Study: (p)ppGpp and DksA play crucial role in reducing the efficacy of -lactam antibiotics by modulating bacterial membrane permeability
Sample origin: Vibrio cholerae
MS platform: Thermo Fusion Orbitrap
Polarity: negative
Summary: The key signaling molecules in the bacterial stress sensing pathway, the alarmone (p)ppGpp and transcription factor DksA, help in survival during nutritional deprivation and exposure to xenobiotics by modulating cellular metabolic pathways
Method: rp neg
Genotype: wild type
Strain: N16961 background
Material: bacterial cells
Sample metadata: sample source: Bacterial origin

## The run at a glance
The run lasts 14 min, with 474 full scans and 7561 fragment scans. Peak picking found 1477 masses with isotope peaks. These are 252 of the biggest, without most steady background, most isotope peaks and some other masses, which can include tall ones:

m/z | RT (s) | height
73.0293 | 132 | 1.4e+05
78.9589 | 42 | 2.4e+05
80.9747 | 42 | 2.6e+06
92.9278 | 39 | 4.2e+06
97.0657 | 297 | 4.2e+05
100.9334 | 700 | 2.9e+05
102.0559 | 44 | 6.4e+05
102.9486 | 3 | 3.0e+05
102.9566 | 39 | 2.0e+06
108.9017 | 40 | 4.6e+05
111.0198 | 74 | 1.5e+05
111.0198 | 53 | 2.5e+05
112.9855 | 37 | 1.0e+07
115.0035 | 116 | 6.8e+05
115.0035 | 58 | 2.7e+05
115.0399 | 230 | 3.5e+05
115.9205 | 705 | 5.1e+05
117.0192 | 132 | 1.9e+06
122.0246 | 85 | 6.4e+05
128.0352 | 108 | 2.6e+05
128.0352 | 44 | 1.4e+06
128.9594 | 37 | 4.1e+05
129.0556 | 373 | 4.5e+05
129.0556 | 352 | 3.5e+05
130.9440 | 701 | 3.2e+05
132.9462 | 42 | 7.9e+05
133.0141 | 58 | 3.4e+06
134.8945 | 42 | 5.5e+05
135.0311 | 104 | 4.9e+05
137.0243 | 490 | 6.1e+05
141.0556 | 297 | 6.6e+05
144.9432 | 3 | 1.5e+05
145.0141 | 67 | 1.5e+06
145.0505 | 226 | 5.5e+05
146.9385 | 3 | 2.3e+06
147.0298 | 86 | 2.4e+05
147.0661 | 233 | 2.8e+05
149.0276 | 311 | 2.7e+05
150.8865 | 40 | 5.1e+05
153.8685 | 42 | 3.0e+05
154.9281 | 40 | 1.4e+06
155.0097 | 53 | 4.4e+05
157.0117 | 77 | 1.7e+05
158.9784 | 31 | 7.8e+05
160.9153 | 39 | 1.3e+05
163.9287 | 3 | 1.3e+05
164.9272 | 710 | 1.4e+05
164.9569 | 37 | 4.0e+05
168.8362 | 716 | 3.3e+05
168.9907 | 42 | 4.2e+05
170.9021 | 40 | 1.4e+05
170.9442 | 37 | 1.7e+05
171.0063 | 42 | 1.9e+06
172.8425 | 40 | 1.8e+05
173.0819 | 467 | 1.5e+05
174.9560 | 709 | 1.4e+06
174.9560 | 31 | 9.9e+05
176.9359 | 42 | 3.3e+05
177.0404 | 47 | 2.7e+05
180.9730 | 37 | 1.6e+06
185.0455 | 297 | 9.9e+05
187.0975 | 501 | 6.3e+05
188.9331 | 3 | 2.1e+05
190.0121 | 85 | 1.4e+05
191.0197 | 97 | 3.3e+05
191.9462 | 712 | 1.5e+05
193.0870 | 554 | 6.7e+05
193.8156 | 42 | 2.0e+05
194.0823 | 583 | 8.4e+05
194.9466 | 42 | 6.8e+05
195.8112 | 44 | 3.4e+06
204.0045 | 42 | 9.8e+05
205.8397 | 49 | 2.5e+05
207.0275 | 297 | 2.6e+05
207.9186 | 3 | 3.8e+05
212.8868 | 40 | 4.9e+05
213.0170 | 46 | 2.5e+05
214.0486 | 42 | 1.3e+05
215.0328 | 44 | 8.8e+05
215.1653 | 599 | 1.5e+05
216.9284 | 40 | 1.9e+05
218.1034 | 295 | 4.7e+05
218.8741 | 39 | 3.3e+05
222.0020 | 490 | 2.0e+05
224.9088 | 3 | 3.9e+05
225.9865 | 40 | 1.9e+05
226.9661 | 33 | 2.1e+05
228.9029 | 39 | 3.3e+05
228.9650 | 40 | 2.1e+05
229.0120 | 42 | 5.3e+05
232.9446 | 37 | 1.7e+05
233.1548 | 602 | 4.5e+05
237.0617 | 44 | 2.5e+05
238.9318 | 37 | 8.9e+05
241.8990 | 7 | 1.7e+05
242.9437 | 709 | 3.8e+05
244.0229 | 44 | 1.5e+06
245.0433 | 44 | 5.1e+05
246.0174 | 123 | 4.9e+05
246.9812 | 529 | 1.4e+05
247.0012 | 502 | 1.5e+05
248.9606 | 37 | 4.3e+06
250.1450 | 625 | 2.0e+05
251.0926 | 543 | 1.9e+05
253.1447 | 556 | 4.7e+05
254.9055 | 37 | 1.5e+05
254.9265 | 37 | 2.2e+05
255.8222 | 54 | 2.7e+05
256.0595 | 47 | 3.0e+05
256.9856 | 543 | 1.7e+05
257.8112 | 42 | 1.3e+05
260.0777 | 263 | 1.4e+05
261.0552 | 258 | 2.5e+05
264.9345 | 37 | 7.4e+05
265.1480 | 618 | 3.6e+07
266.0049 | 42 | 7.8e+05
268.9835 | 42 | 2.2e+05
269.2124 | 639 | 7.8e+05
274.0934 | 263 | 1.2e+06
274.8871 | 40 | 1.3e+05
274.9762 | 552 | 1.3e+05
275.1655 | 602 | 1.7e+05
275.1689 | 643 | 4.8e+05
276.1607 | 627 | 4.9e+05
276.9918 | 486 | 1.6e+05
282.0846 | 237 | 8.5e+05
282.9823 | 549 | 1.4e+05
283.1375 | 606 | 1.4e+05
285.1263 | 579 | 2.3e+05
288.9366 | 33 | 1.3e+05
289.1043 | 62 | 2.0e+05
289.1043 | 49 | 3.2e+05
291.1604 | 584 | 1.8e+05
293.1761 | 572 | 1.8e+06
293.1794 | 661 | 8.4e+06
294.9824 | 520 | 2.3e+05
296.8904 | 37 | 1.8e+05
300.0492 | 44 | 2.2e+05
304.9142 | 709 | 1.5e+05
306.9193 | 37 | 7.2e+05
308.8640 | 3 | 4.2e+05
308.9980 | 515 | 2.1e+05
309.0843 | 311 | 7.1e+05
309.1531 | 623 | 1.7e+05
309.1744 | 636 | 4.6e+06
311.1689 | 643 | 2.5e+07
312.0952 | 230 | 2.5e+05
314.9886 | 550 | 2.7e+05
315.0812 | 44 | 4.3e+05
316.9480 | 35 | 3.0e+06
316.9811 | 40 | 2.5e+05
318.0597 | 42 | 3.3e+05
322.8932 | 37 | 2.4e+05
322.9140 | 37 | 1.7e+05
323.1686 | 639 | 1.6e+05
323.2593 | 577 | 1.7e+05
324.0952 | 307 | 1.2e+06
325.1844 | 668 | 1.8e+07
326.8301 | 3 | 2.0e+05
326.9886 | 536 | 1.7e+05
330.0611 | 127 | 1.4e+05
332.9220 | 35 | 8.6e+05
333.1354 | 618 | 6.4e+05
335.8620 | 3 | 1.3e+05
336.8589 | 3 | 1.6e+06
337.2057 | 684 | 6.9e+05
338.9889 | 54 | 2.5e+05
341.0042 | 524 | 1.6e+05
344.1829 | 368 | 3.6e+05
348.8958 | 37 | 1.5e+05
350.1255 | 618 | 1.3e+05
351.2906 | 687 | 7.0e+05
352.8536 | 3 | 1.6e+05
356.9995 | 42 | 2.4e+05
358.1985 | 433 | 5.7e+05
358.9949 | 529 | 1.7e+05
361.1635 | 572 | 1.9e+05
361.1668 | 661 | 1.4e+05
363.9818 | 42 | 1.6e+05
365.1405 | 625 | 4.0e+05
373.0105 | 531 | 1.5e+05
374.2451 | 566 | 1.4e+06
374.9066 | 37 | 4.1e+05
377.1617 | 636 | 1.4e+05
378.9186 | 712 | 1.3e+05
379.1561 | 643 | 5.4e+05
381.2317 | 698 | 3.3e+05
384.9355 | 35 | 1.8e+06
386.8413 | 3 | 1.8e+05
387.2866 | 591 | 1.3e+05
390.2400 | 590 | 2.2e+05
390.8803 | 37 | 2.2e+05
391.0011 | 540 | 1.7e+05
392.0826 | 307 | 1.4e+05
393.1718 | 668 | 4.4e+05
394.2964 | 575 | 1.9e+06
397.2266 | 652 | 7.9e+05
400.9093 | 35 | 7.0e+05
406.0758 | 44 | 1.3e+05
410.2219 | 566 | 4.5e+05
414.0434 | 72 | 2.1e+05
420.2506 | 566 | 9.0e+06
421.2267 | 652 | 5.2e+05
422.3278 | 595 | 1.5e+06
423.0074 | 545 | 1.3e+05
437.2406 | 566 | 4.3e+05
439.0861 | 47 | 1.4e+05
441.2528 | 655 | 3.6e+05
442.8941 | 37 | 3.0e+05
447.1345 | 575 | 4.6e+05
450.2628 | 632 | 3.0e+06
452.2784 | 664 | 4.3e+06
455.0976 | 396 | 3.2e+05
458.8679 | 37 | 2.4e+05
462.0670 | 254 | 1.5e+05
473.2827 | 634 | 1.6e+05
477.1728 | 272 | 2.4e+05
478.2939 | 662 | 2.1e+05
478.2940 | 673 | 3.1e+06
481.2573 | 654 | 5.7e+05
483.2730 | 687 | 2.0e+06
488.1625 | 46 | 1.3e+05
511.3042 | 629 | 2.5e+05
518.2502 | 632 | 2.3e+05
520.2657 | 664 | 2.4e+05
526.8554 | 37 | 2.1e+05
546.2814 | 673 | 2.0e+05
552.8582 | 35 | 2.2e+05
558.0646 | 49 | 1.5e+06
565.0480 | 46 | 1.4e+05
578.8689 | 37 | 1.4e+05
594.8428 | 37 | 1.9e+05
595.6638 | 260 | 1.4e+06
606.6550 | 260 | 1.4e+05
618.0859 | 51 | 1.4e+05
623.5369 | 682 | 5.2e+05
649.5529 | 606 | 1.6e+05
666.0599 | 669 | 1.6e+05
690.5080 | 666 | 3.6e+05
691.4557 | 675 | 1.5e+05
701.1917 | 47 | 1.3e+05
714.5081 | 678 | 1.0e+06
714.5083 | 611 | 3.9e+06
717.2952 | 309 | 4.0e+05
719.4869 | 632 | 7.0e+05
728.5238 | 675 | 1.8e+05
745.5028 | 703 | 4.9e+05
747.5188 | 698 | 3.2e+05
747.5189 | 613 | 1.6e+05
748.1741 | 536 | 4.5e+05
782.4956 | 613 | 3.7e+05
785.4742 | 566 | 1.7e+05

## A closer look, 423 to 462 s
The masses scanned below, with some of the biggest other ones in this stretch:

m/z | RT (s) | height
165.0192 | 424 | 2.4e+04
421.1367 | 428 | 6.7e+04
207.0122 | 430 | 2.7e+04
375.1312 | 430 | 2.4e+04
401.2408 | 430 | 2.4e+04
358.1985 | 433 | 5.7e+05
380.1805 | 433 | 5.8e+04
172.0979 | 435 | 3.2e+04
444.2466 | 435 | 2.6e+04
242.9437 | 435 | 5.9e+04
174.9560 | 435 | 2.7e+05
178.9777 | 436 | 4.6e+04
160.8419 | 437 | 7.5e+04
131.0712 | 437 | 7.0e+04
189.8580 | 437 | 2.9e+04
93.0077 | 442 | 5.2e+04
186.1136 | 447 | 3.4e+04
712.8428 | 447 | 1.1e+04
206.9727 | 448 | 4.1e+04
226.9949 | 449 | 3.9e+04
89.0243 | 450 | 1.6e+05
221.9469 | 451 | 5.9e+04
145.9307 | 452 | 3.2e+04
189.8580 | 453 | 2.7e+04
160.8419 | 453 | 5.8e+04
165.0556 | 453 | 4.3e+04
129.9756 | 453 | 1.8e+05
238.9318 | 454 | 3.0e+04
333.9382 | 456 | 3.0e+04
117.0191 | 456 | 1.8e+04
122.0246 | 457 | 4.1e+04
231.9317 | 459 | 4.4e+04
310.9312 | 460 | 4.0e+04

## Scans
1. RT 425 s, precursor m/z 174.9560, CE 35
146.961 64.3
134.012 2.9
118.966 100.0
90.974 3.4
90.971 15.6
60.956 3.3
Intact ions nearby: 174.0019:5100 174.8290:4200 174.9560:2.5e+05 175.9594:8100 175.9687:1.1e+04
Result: Probably not a sample metabolite as such: calcium adduct ion, CaC3H3O6-. Confidence 0.89.

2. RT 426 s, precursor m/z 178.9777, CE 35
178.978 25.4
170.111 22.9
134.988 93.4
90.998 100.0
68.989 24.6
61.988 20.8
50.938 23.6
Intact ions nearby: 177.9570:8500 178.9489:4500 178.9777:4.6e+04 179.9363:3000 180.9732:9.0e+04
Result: Reads as inorganic or metal-containing ion. This scan alone may not settle the call. Confidence 0.78.

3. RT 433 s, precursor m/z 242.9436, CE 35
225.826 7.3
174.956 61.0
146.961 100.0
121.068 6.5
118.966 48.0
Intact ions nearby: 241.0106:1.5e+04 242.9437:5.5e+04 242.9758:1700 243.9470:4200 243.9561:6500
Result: Reads as inorganic or metal-containing ion. This scan alone may not settle the call. Confidence 0.78.

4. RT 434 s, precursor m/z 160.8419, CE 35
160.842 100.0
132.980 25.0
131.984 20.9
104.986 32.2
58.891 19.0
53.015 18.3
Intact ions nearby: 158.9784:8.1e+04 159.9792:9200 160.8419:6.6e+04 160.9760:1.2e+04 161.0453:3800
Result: Reads as inorganic or metal-containing ion. This scan alone may not settle the call. Confidence 0.78.

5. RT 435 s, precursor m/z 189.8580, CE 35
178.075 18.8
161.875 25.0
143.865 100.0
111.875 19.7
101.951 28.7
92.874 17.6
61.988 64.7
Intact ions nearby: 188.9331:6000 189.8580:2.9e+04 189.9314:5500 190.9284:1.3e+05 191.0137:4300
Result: Reads as inorganic or metal-containing ion. This scan alone may not settle the call. Confidence 0.78.

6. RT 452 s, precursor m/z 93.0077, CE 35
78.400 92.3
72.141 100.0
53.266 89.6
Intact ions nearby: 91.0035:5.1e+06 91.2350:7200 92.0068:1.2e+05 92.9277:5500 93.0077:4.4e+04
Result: Reads as inorganic or metal-containing ion. This scan alone may not settle the call. Confidence 0.78.

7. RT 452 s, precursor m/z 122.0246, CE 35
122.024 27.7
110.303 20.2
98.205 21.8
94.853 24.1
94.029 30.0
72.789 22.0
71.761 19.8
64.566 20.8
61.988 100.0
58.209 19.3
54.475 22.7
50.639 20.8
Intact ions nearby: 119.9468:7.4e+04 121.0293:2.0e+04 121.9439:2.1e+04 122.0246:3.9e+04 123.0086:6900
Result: Tentative composition C6H4NO2-. Some main peaks are unassigned, so the spectrum may be mixed.

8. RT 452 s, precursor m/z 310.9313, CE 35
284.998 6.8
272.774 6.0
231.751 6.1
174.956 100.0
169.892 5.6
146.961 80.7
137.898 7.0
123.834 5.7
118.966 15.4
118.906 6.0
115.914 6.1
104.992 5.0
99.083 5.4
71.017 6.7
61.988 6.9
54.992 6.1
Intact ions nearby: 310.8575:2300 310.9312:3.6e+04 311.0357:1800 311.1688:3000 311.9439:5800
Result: Reads as inorganic or metal-containing ion. Confidence 0.80.

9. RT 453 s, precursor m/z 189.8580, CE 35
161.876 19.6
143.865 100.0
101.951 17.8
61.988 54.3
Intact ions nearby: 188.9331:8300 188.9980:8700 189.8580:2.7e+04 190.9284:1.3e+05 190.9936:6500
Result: Reads as inorganic or metal-containing ion. This scan alone may not settle the call. Confidence 0.78.

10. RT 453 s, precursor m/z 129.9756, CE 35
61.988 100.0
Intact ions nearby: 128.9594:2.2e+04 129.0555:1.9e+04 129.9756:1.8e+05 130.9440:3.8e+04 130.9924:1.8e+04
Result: Reads as inorganic or metal-containing ion. This scan alone may not settle the call. Confidence 0.78.

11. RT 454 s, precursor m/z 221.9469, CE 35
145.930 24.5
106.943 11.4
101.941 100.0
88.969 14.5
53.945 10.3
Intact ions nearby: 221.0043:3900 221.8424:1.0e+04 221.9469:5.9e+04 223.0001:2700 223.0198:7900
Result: Reads as inorganic or metal-containing ion. Confidence 0.65.

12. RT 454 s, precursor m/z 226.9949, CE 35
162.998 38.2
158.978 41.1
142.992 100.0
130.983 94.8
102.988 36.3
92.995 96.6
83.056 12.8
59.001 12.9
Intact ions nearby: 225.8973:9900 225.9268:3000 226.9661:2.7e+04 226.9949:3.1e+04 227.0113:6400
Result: Composition C5H2F7O2-; not identified further. Confidence 0.99.
Peaks:
m/z 92.995 C3F3-
m/z 142.992 C4F5-
m/z 162.998 C4HF6-

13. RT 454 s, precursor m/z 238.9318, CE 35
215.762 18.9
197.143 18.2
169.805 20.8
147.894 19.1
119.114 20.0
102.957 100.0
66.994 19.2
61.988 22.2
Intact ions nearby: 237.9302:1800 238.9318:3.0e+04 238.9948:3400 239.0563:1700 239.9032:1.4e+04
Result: Reads as inorganic or metal-containing ion. This scan alone may not settle the call. Confidence 0.78.

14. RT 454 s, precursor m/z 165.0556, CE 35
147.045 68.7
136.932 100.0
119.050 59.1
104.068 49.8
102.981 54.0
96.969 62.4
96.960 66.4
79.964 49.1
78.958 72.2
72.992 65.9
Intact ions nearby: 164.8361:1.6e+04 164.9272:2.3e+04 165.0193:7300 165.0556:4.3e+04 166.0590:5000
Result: Composition C9H9O3-; not identified further. Some main peaks are unassigned, so the spectrum may be mixed. The spectrum may be mixed.

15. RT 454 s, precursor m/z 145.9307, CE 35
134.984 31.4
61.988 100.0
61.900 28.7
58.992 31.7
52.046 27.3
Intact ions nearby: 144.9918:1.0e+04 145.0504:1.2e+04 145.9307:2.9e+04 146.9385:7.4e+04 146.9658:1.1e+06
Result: Reads as inorganic or metal-containing ion. Confidence 0.65.

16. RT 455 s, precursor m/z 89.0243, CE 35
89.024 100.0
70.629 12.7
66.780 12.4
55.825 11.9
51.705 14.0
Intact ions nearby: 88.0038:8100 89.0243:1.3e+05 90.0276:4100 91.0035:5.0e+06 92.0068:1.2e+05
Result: Tentative composition C3H5O3-. Possibly formed in the source.

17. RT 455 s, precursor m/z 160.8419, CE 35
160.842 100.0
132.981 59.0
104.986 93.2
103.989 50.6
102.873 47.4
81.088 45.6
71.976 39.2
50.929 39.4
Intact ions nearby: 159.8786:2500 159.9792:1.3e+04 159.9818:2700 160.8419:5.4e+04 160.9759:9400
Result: Reads as inorganic or metal-containing ion. This scan alone may not settle the call. Confidence 0.78.

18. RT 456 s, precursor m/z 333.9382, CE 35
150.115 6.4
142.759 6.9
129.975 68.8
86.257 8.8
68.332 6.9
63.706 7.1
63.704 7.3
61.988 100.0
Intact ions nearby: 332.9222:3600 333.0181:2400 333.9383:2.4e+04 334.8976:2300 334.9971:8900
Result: Probably not a sample metabolite as such: salt cluster ion, C4NO7F6Na2-. This scan alone may not settle the call. Confidence 0.94.

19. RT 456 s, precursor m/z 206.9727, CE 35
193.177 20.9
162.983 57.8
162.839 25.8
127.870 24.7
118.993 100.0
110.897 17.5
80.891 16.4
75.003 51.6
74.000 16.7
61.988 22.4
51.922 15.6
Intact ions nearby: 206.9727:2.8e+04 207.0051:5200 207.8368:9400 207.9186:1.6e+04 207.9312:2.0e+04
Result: Reads as inorganic or metal-containing ion. This scan alone may not settle the call. Confidence 0.78.

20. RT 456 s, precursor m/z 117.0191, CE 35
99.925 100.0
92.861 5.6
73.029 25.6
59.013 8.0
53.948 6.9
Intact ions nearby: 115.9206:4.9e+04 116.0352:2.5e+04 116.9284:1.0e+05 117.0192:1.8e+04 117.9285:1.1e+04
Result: Composition C4H5O4-; not identified further. The spectrum may be mixed.

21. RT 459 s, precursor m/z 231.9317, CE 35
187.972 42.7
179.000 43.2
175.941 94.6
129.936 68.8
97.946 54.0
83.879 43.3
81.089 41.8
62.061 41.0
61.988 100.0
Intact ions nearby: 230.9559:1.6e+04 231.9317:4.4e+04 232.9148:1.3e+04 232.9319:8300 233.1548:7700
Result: Reads as inorganic or metal-containing ion. Confidence 0.65.

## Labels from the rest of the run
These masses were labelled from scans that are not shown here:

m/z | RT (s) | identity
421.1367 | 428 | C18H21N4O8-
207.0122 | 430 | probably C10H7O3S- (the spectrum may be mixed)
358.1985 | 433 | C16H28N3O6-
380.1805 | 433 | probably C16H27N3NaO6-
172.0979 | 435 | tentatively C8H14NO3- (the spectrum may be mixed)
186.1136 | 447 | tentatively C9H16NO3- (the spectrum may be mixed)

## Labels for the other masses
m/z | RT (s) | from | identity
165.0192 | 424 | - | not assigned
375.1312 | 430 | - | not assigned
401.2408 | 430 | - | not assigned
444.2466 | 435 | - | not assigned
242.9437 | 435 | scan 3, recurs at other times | probably an inorganic or metal-containing ion (perhaps background, or a peak's tail)
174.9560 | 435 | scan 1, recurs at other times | probably a calcium adduct ion (perhaps background, or a peak's tail)
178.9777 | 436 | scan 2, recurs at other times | probably an inorganic or metal-containing ion (perhaps background, or a peak's tail)
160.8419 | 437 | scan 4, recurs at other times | probably an inorganic or metal-containing ion (perhaps background, or a peak's tail)
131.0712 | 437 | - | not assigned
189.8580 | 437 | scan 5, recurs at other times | probably an inorganic or metal-containing ion (perhaps background, or a peak's tail)
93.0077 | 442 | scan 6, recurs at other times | probably an inorganic or metal-containing ion (perhaps background, or a peak's tail)
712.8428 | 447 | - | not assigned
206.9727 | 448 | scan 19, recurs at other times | probably an inorganic or metal-containing ion (perhaps background, or a peak's tail)
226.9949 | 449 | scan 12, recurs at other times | C5H2F7O2- (perhaps background, or a peak's tail)
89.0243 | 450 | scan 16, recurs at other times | tentatively C3H5O3- (perhaps background, or a peak's tail)
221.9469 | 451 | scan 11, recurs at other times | probably an inorganic or metal-containing ion (perhaps background, or a peak's tail)
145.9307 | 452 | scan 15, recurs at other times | probably an inorganic or metal-containing ion (perhaps background, or a peak's tail)
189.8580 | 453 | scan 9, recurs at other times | probably an inorganic or metal-containing ion (perhaps background, or a peak's tail)
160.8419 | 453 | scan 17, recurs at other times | probably an inorganic or metal-containing ion (perhaps background, or a peak's tail)
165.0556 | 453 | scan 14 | probably C9H9O3- (the spectrum may be mixed)
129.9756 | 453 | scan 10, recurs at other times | probably an inorganic or metal-containing ion (perhaps background, or a peak's tail)
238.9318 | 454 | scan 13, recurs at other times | probably an inorganic or metal-containing ion (perhaps background, or a peak's tail)
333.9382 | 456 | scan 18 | probably a salt cluster ion
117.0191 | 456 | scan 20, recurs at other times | probably C4H5O4- (the spectrum may be mixed) (perhaps background, or a peak's tail)
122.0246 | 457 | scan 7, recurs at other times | tentatively C6H4NO2- (the spectrum may be mixed) (perhaps background, or a peak's tail)
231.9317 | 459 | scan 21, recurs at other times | probably an inorganic or metal-containing ion (perhaps background, or a peak's tail)
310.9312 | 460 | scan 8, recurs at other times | probably an inorganic or metal-containing ion (perhaps background, or a peak's tail)